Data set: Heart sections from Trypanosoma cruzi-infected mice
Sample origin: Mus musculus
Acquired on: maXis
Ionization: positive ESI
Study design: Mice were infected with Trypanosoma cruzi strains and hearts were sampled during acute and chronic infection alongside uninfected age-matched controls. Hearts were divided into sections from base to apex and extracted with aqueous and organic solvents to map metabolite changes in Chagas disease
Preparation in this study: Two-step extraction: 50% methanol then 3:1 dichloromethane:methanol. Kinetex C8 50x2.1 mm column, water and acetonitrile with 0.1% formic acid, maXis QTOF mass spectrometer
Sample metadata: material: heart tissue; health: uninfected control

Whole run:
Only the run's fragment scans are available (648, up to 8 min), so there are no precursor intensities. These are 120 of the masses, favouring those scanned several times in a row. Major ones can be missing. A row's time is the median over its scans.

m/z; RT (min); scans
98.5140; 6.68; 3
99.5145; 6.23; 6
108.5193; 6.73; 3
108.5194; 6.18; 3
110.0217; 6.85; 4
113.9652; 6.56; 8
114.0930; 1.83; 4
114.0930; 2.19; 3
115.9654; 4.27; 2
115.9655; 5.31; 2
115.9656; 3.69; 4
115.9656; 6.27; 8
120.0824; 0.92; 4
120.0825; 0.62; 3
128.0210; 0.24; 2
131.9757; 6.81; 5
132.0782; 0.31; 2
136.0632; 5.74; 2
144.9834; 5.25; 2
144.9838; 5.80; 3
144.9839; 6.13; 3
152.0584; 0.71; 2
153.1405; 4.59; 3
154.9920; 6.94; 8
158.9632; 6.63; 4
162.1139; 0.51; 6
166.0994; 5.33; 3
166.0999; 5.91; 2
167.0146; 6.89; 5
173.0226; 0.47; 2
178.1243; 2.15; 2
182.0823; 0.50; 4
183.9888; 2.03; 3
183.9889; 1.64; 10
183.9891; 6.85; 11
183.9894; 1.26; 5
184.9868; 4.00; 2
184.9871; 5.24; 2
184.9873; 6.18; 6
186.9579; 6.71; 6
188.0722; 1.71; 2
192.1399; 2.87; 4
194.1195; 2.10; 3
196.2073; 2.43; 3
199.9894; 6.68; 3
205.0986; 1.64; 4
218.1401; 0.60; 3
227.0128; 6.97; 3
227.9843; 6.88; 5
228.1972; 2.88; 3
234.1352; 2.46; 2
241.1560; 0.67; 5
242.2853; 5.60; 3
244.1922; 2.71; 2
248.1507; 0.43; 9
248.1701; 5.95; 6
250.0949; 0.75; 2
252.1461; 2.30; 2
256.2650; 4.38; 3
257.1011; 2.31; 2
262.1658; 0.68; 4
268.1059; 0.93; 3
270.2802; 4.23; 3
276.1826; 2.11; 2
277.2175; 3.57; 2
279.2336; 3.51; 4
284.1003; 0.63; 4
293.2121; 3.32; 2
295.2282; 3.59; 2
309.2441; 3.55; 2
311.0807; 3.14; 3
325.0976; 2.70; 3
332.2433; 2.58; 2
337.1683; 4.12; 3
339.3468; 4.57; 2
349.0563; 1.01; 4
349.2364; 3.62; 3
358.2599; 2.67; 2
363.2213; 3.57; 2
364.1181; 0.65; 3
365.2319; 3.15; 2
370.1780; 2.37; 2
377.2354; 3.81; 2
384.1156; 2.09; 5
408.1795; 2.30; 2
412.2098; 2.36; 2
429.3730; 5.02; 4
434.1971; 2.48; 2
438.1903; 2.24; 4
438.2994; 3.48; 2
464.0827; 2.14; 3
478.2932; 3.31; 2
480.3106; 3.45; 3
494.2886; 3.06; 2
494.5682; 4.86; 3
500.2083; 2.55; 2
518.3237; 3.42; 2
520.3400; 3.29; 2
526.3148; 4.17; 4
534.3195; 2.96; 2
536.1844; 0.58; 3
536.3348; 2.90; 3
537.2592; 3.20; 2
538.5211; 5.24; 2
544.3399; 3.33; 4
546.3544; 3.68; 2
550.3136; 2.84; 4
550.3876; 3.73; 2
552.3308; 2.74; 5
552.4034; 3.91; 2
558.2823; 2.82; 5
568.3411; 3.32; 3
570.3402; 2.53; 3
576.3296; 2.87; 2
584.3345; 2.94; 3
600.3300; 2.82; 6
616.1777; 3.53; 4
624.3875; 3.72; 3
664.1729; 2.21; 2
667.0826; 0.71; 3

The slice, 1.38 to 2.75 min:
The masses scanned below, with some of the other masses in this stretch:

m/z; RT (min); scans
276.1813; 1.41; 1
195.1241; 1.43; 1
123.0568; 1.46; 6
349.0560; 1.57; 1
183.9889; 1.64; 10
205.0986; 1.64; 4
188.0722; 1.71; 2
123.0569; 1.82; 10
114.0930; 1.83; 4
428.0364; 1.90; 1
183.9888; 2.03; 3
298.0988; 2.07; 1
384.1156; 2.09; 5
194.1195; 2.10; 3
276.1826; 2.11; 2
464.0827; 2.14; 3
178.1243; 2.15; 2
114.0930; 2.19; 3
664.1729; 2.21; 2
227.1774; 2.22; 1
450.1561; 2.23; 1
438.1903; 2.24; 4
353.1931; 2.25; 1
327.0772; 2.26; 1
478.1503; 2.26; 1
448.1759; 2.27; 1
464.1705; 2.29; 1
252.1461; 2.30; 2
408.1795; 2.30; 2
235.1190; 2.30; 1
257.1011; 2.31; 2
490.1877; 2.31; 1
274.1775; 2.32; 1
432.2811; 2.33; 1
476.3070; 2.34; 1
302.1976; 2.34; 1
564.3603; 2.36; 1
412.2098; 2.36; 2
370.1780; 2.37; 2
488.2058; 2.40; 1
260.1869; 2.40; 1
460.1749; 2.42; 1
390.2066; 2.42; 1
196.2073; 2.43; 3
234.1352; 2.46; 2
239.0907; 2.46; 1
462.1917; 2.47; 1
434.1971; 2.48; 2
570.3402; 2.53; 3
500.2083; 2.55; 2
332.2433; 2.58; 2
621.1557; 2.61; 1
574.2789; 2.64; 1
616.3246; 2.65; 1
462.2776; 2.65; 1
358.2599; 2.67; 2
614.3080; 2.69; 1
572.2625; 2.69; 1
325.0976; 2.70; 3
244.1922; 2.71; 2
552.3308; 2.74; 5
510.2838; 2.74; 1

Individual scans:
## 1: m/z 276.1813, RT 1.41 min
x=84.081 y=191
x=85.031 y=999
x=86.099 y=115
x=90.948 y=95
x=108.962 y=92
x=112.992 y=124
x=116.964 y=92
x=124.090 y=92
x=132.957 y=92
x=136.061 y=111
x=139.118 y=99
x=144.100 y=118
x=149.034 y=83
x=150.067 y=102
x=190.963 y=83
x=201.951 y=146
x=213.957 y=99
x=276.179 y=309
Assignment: Best ion formula, uncertain: C13H26NO5+. Much of the strong signal is not assigned to this ion.

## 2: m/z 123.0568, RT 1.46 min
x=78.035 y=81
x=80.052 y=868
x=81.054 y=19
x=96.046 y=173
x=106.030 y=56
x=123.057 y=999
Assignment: Losses from the precursor: HNCO to 80.052. Small ions: 80.052 C5H6N+, 78.035 C5H4N+. No confident formula. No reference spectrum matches.

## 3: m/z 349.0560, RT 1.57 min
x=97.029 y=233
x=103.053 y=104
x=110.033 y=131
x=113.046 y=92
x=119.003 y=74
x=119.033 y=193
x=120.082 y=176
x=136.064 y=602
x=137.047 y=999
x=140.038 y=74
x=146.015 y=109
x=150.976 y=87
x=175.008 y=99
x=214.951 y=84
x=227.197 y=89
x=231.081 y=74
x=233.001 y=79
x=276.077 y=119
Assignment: Likely Inosine-5'-monophosphate, O=c1nc[nH]c2c1ncn2C1OC(COP(=O)(O)O)C(O)C1O or a close isomer (C10H13N4O8P, [M+H]+). Confidence 0.83.
Peak assignments: 120.082: C8H10N+; 103.053: C3H7N2O2+; 97.029: C5H5O2+
Possible structures for C10H13N4O8P [M+H]+ (probability): Inosine-5'-monophosphate, O=c1nc[nH]c2c1ncn2C1OC(COP(=O)(O)O)C(O)C1O, p=48%; Inosine 2'-phosphate, O=c1nc[nH]c2c1ncn2C1OC(CO)C(O)C1OP(=O)(O)O, p=4%; inosine 3'-monophosphate, O=P(O)(O)OC1C(CO)OC(n2cnc3c(O)ncnc32)C1O, p=4%; not listed, p=44%

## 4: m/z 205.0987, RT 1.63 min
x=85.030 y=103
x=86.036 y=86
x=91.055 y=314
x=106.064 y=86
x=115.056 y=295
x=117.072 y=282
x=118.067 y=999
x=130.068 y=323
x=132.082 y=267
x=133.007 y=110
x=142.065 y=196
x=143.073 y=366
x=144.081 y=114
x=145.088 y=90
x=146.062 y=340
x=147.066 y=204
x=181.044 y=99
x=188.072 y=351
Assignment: Likely Tryptophan, NC(Cc1c[nH]c2ccccc12)C(=O)O (C11H12N2O2, [M+H]+). Confidence 0.82. Class: Indoles and derivatives.
Peak assignments: 188.072: C11H10NO2+ loss of NH3; 146.062: C9H8NO+ loss of C2H5NO; 144.081: C10H10N+ loss of CH3NO2; 132.082: C9H10N+ from *Cc1c[nH]c2ccccc12; 118.067: C8H8N+ from *c1c[nH]c2ccccc12; 117.072: C9H9+ loss of C2H4N2O2; 115.056: C9H7+ loss of C2H6N2O2; 91.055: C7H7+ loss of C4H6N2O2; 85.030: C4H5O2+ loss of C7H8N2
Possible structures for C11H12N2O2 [M+H]+ (probability): Tryptophan, NC(Cc1c[nH]c2ccccc12)C(=O)O, p=82%; not listed, p=18%

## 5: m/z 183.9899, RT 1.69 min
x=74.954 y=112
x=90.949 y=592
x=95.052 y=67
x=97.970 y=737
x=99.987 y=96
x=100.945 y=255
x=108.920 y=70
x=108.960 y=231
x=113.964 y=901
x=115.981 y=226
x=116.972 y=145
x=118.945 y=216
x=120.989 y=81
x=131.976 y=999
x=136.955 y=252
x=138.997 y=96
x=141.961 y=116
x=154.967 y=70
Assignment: Likely inorganic or metal-containing ion. Confidence 0.80.

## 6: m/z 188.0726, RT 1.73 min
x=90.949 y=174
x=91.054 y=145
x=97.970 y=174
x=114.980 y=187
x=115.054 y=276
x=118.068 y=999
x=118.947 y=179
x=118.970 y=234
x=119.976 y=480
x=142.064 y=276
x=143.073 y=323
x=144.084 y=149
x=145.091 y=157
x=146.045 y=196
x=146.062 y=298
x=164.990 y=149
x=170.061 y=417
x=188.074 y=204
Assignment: Appears at about the same time as scan 4, and the two masses fit one molecule, C11H12N2O2, as [M+H]+ there and [M+H-NH3]+ here. That would make the ion C11H10NO2+.

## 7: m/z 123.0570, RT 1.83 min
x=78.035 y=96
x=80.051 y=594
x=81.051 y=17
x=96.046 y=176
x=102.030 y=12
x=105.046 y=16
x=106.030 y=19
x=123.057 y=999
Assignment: Best ion formula, uncertain: C4H12O2P+. Possibly formed in the source.

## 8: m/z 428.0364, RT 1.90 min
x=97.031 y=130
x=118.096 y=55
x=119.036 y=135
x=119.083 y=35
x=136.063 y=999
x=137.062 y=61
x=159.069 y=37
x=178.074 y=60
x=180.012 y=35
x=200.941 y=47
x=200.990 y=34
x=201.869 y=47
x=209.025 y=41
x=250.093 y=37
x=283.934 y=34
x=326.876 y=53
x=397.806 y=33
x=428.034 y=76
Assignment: Adenosine 5'-diphosphate, Nc1ncnc2c1ncn2C1OC(COP(=O)(O)OP(=O)(O)O)C(O)C1O or a close isomer (C10H15N5O10P2, [M+H]+). Confidence 0.97. Class: Purine nucleotides.
Peak assignments: 178.074: C7H8N5O+; 136.063: C5H6N5+
Possible structures for C10H15N5O10P2 [M+H]+ (probability): Adenosine 5'-diphosphate, Nc1ncnc2c1ncn2C1OC(COP(=O)(O)OP(=O)(O)O)C(O)C1O, p=46%; NC1N=CN=C2N(C3OC(COP(=O)(O)OP(=O)(O)O)C(O)C3O)C3=NC231, p=9%; Adenosine 3',5'-diphosphate, Nc1ncnc2c1ncn2C1OC(COP(=O)(O)O)C(OP(=O)(O)O)C1O, p=5%; N=c1ncn(P(=O)(O)O)c2c1ncn2C1OC(COP(=O)(O)O)C(O)C1O, p=3%; not listed, p=37%

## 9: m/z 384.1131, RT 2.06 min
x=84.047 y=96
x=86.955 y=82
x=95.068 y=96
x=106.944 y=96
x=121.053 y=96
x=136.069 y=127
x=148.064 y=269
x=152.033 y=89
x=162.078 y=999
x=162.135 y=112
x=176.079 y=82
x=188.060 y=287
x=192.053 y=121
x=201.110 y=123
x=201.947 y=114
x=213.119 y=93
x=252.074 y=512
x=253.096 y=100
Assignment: Likely S-N6-succinyladenosine, O=C(O)CC(Nc1ncnc2c1ncn2C1OC(CO)C(O)C1O)C(=O)O or a close isomer (C14H17N5O8, [M+H]+). Confidence 0.76.
Peak assignments: 148.064: C6H6N5+; 121.053: C5H5N4+
Possible structures for C14H17N5O8 [M+H]+ (probability): S-N6-succinyladenosine, O=C(O)CC(Nc1ncnc2c1ncn2C1OC(CO)C(O)C1O)C(=O)O, p=47%; not listed, p=53%

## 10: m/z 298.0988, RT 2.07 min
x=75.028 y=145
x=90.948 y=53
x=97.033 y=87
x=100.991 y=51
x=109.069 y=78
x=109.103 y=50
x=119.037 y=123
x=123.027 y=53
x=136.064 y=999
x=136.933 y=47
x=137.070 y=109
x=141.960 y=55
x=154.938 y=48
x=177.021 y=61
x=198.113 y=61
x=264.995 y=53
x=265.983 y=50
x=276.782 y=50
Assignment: Likely 5'-methylthioadenosine, CSCC1OC(n2cnc3c(N)ncnc32)C(O)C1O or a close isomer (C11H15N5O3S, [M+H]+). Confidence 0.73. Class: 5'-deoxyribonucleosides.
Peak assignments: 141.960: C4NO3S+ loss of C7H16N4; 123.027: C7H7S+ loss of C4H9N5O3; 119.037: C5H3N4+ loss of C6H13NO3S; 109.103: C8H13+ loss of C3H3N5O3S; 75.028: C3H7S+
Possible structures for C11H15N5O3S [M+H]+ (probability): 5'-methylthioadenosine, CSCC1OC(n2cnc3c(N)ncnc32)C(O)C1O, p=28%; CSC1C(O)C(CO)OC1n1cnc2c(N)ncnc21, p=5%; not listed, p=67%

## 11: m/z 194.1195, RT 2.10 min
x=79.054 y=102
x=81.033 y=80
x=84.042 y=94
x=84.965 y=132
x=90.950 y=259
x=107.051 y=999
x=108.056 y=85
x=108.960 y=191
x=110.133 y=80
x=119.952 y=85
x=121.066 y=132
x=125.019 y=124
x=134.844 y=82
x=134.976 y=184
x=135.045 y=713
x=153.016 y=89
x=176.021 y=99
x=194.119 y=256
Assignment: Composition C11H16NO2+; not identified further. A better scan would help confirm this. Confidence 0.93.
Peak assignments: 194.119: C11H16NO2+ (precursor); 135.045: C8H7O2+ loss of C3H9N; 121.066: C8H9O+ loss of C3H7NO; 107.051: C7H7O+ loss of C4H9NO; 79.054: C6H7+ loss of C5H9NO2

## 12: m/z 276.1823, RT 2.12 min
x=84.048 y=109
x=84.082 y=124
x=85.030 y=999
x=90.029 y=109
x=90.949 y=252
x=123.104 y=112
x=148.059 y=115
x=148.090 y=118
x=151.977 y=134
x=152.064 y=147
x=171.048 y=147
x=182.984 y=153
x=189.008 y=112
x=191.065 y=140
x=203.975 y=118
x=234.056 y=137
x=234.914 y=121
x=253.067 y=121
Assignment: Best ion formula, uncertain: C13H26NO5+. A better scan would help confirm this. Much of the strong signal is not assigned to this ion.

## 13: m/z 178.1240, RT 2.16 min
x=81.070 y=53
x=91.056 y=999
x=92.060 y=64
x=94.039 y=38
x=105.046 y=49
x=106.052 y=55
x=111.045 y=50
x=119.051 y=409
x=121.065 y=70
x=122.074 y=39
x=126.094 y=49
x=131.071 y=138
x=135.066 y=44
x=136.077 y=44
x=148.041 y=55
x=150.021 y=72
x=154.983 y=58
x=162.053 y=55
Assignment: Composition C11H16NO+; not identified further. A better scan would help confirm this. Confidence 0.90.
Peak assignments: 136.077: C8H10NO+ loss of C3H6; 126.094: C7H12NO+ loss of C4H4; 119.051: C8H7O+ loss of C3H9N; 91.056: C7H7+ loss of C4H9NO; 81.070: C6H9+ loss of C5H7NO
Possible structures for C11H16NO [M]+ (probability): (2-formylphenyl)methyl-trimethylazanium, C[N+](C)(C)Cc1ccccc1C=O, p=31%; (4-formylphenyl)methyl-trimethylazanium, C[N+](C)(C)Cc1ccc(C=O)cc1, p=20%; trimethyl-(2-oxo-1-phenylethyl)azanium, C[N+](C)(C)C(C=O)c1ccccc1, p=4%; trimethyl(phenacyl)azanium, C[N+](C)(C)CC(=O)c1ccccc1, p=4%; not listed, p=41%

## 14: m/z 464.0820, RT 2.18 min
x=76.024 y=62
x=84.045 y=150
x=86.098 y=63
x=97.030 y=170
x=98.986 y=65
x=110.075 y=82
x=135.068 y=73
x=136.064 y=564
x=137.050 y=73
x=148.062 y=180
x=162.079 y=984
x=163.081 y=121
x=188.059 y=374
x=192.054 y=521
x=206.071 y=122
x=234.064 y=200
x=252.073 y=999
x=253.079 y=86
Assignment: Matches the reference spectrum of 2-[[9-[(2S,3S,4R,5R)-3,4-dihydroxy-5-(phosphonooxymethyl)oxolan-2-yl]purin-6-yl]amino]butanedioic acid. Formula C14H18N5O11P, ion [M+H]+, structure O=C(O)CC(Nc1ncnc2c1ncn2C1OC(COP(=O)(O)O)C(O)C1O)C(=O)O. Compound class: Purine nucleotides.
Peak assignments: 206.071: C6H13N3O3P+; 162.079: C7H8N5+; 148.062: C5H10NO4+; 97.030: C5H5O2+; 86.098: C5H12N+; 84.045: C4H6NO+

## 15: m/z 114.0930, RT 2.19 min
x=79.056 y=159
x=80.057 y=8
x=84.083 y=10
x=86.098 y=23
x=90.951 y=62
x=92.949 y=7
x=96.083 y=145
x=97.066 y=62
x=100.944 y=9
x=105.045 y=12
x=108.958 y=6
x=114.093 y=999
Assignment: Losses from the precursor: H2O to 96.083, CO to 86.098, H2O + NH3 to 79.056. Small ions: 86.098 C5H12N+, 84.083 C5H10N+. No confident formula. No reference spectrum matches.

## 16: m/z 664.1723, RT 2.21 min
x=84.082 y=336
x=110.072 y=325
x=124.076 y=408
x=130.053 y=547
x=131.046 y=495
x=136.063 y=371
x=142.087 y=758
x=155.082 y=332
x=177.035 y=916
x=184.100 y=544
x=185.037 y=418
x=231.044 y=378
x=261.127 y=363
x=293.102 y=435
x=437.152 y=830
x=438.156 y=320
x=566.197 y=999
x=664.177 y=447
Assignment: Small ions: 84.082 C5H10N+. Often a marker: 84.082 (lysine or pipecolate immonium); isomers are possible. No confident formula. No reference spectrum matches.

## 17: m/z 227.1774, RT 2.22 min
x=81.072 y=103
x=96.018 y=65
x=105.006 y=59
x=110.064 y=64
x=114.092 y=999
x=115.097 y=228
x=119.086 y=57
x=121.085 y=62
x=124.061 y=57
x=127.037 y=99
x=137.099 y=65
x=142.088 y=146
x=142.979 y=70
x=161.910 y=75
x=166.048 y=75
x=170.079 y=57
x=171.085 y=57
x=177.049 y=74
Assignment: Best ion formula, uncertain: C12H23N2O2+. A better scan would help confirm this. Confidence 0.75.
Peak assignments: 142.088: C7H12NO2+ loss of C5H11N; 119.086: C9H11+; 114.092: C6H12NO+ loss of C6H11NO

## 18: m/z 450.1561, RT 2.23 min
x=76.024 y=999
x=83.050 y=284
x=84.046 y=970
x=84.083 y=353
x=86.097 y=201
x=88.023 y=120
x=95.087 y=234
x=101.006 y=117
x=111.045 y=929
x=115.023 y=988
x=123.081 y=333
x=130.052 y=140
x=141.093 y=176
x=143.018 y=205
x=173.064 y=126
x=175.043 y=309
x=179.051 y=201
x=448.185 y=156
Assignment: Ion C17H28N3O9S+, likely [M+H]+ of C17H27N3O9S; structure open. Confidence 0.89. Class: Carboxylic acids and derivatives.
Peak assignments: 173.064: C8H13O2S+; 143.018: C6H7O2S+; 141.093: C8H13O2+; 130.052: C5H8NO3+; 123.081: C8H11O+; 115.023: C5H7OS+; 111.045: C6H7O2+; 101.006: C4H5OS+; 95.087: C7H11+; 88.023: C3H6NS+; 86.097: C5H12N+; 84.083: C5H10N+; 84.046: C4H6NO+; 83.050: C5H7O+

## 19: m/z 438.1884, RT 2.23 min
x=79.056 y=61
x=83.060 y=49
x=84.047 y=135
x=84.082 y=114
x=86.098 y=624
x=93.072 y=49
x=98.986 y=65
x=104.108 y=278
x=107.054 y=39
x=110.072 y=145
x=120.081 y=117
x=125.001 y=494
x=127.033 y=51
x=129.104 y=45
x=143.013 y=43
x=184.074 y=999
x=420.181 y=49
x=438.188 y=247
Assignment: A weak lead: LPC 10:3;O2, C18H32NO9P, [M+H]+. A better scan would help confirm this. Confidence 0.54.
Peak assignments: 420.181: C18H31NO8P+ loss of H2O; 184.074: C5H15NO4P+; 143.013: C2H8O5P+; 125.001: C2H6O4P+; 120.081: C8H10N+; 104.108: C5H14NO+; 98.986: H4O4P+; 93.072: C7H9+; 86.098: C5H12N+; 84.082: C5H10N+; 79.056: C6H7+

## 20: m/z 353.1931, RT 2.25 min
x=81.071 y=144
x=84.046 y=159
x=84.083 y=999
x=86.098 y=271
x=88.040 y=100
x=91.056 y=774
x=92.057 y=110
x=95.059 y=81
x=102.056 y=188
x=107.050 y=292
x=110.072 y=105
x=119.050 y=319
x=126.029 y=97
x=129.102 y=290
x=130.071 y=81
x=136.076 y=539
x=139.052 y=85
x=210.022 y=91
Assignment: Small ions: 102.056 C4H8NO2+, 91.056 C7H7+, 88.040 C3H6NO2+, 86.098 C5H12N+, 84.083 C5H10N+, 84.046 C4H6NO+, 81.071 C6H9+. Often a marker: 91.056 (benzyl or tropylium), 86.098 (leucine or isoleucine immonium), 84.083 (lysine or pipecolate immonium); isomers are possible. No confident formula. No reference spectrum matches.

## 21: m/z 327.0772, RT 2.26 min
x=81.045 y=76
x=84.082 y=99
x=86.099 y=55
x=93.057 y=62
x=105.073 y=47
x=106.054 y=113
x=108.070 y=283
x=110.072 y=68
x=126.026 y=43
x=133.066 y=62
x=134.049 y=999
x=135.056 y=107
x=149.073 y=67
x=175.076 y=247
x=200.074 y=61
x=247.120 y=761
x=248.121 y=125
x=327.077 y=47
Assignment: Small ions: 84.082 C5H10N+, 81.045 C4H5N2+. Tentative formulas, best first: C12H15N4O5S+, score 0.16. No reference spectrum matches.

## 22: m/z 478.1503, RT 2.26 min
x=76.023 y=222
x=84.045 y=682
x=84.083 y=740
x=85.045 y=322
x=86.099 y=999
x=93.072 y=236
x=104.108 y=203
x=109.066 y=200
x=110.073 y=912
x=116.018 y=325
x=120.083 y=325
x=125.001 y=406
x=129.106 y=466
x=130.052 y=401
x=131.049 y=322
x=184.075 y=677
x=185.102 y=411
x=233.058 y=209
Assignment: Small ions: 130.052 C5H8NO3+, 120.083 C8H10N+, 104.108 C5H14NO+, 93.072 C7H9+. Often a marker: 120.083 (phenylalanine immonium), 104.108 (choline); isomers are possible. No confident formula. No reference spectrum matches.

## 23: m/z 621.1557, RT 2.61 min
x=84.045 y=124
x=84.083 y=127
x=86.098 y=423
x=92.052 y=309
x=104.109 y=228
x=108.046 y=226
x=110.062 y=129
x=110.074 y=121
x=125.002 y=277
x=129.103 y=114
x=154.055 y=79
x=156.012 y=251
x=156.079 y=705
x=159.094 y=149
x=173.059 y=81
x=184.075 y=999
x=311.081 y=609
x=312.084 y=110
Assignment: Possibly a dimer of the ion at 311.081. Small ions: 110.062 C6H8NO+, 108.046 C6H6NO+, 104.109 C5H14NO+, 86.098 C5H12N+, 84.083 C5H10N+, 84.045 C4H6NO+. Often a marker: 104.109 (choline); isomers are possible. No confident formula. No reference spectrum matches.

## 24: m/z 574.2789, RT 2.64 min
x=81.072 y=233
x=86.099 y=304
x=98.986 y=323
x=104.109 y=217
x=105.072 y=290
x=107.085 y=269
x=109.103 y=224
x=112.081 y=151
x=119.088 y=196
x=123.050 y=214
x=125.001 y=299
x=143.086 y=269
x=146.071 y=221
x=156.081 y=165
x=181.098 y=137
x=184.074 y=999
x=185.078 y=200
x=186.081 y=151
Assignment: Small ions: 119.088 C9H11+, 109.103 C8H13+, 105.072 C8H9+, 104.109 C5H14NO+, 81.072 C6H9+. Often a marker: 104.109 (choline); isomers are possible. No confident formula. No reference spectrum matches.

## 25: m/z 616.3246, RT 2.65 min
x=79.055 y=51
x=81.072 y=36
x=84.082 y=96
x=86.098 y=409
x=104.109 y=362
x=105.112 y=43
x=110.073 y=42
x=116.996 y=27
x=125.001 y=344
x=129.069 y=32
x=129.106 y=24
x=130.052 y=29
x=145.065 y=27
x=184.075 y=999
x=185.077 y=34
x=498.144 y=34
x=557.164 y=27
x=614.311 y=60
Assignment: A weak lead: LPC 22:6;O3, C30H50NO10P, [M+H]+. Confidence 0.64.
Peak assignments: 184.075: C5H15NO4P+; 125.001: C2H6O4P+; 104.109: C5H14NO+; 86.098: C5H12N+; 84.082: C5H10N+; 79.055: C6H7+

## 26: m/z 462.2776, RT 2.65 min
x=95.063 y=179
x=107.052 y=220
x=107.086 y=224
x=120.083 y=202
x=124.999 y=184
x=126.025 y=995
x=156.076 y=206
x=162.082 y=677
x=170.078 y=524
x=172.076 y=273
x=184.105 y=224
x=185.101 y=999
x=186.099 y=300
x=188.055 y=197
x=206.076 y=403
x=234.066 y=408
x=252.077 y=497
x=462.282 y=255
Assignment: Small ions: 120.083 C8H10N+. Often a marker: 120.083 (phenylalanine immonium); isomers are possible. No confident formula. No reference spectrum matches.

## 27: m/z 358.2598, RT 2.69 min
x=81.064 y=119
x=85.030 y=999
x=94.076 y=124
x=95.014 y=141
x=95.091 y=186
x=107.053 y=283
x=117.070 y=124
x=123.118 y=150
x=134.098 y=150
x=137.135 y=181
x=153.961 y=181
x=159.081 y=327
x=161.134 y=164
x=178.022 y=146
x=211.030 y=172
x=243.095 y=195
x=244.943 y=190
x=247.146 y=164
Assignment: Best ion formula, uncertain: C19H36NO5+.

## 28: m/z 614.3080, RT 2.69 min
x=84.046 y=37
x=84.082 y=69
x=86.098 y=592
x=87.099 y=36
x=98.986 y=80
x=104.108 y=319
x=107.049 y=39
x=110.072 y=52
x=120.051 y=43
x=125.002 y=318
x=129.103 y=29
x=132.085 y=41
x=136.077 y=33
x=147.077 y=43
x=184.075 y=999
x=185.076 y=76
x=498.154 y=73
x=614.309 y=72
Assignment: Best ion formula, uncertain: C28H50NNaO10P+. Another ion of the same compound would help confirm this. Confidence 0.76.
Peak assignments: 614.309: C28H50NNaO10P+ (precursor); 104.108: C5H14NO+; 86.098: C5H12N+; 84.082: C5H10N+

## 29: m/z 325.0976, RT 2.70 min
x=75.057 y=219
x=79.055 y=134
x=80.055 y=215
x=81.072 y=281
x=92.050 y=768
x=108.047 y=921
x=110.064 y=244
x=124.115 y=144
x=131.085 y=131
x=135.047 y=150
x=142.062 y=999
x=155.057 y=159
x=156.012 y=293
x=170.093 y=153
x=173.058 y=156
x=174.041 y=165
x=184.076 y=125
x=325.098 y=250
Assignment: Composition C13H17N4O4S+; not identified further. Confidence 0.96. Class: Benzene and substituted derivatives.
Peak assignments: 325.098: C13H17N4O4S+ (precursor); 173.058: C6H9N2O4+ loss of C7H8N2S; 156.012: C6H6NO2S+ loss of C7H11N3O2; 155.057: C5H7N4O2+ loss of C8H10O2S; 142.062: C5H8N3O2+ loss of C8H9NO2S; 124.115: C8H14N+; 108.047: C6H6NO+; 92.050: C6H6N+; 79.055: C6H7+; 75.057: C2H7N2O+

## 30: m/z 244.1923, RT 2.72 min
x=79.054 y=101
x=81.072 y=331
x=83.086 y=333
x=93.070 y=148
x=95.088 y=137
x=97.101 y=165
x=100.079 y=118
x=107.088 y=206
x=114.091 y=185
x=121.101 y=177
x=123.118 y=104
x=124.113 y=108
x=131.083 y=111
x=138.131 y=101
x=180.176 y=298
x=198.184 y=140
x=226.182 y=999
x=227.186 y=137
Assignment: Ion C13H26NO3+, likely [M+H]+ of C13H25NO3; structure open. Confidence 0.93. Class: Fatty Acyls.
Peak assignments: 226.182: C13H24NO2+ loss of H2O; 180.176: C12H22N+ loss of CH2O2 + H2O; 124.113: C8H14N+ loss of C5H12O3; 123.118: C9H15+ loss of C4H11NO3; 121.101: C9H13+; 107.088: C8H11+; 95.088: C7H11+ loss of C6H15NO3; 93.070: C7H9+; 83.086: C6H11+ loss of C7H15NO3; 79.054: C6H7+
Possible structures for C13H25NO3 [M+H]+ (probability): 13-amino-13-oxotridecanoic acid, NC(=O)CCCCCCCCCCCC(=O)O (in silico), p=21%; not listed, p=79%

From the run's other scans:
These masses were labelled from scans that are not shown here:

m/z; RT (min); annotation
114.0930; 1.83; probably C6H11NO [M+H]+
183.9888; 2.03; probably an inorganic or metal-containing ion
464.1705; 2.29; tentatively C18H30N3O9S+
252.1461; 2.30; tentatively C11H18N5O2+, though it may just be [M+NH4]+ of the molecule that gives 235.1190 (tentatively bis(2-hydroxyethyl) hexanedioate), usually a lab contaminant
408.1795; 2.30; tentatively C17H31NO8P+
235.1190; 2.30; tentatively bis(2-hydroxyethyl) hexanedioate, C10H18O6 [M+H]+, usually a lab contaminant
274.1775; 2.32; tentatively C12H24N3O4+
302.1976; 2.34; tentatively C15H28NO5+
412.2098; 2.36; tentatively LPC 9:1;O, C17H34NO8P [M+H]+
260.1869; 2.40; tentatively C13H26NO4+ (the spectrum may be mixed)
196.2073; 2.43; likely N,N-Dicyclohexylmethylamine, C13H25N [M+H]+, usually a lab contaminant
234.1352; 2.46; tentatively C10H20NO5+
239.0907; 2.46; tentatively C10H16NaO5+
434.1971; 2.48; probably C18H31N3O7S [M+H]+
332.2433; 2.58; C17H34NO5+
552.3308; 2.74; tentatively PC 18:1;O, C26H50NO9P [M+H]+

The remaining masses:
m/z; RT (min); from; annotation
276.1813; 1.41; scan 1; tentatively C13H26NO5+ (the spectrum may be mixed)
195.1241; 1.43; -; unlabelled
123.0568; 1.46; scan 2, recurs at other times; unlabelled (perhaps background, or a peak's tail)
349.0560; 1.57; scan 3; likely Inosine-5'-monophosphate or an isomer, C10H13N4O8P [M+H]+
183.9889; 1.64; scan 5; probably an inorganic or metal-containing ion
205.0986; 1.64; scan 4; likely Tryptophan, C11H12N2O2 [M+H]+
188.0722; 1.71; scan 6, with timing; probably [M+H-NH3]+ of the molecule that gives 205.0986 (likely Tryptophan)
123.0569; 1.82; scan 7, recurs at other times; tentatively C4H12O2P+ (perhaps background, or a peak's tail)
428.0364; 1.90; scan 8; Adenosine 5'-diphosphate or an isomer, C10H15N5O10P2 [M+H]+
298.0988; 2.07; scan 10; likely 5'-methylthioadenosine or an isomer, C11H15N5O3S [M+H]+
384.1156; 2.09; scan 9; likely S-N6-succinyladenosine or an isomer, C14H17N5O8 [M+H]+
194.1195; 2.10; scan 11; probably C11H16NO2+
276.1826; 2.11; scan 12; tentatively C13H26NO5+ (the spectrum may be mixed)
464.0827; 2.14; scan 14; putatively 2-[[9-[(2S,3S,4R,5R)-3,4-dihydroxy-5-(phosphonooxymethyl)oxolan-2-yl]purin-6-yl]amino]butanedioic acid, C14H18N5O11P [M+H]+
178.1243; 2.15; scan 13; probably C11H16NO+
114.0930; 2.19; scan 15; unlabelled
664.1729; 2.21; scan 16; unlabelled
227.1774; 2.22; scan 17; tentatively C12H23N2O2+
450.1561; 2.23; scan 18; probably C17H27N3O9S [M+H]+
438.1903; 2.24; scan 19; tentatively LPC 10:3;O2, C18H32NO9P [M+H]+
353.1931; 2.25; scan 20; unlabelled
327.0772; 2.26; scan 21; unlabelled
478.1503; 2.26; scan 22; unlabelled
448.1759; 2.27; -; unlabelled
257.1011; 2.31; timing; probably [M+Na]+ of the molecule that gives 235.1190 (tentatively bis(2-hydroxyethyl) hexanedioate), usually a lab contaminant
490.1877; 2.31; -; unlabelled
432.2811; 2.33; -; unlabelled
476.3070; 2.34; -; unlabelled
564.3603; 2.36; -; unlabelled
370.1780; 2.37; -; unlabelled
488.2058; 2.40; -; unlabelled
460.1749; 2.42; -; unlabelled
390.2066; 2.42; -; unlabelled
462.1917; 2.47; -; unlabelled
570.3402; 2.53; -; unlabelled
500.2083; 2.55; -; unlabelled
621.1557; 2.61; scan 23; unlabelled
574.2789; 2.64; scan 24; unlabelled
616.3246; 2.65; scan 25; tentatively LPC 22:6;O3, C30H50NO10P [M+H]+
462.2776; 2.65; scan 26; unlabelled
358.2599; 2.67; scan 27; tentatively C19H36NO5+
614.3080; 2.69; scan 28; tentatively C28H50NNaO10P+
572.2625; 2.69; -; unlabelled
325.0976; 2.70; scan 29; C13H17N4O4S+
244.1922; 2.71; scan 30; probably C13H25NO3 [M+H]+
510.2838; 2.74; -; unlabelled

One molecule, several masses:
- At 1.64 min, 2 masses probably come from one molecule, likely Tryptophan (C11H12N2O2): 205.0986 [M+H]+ and 188.0722 [M+H-NH3]+.
- At 2.30 min, 2 masses probably come from one molecule, tentatively bis(2-hydroxyethyl) hexanedioate (C10H18O6), usually a lab contaminant: 235.1190 [M+H]+ and 257.1011 [M+Na]+.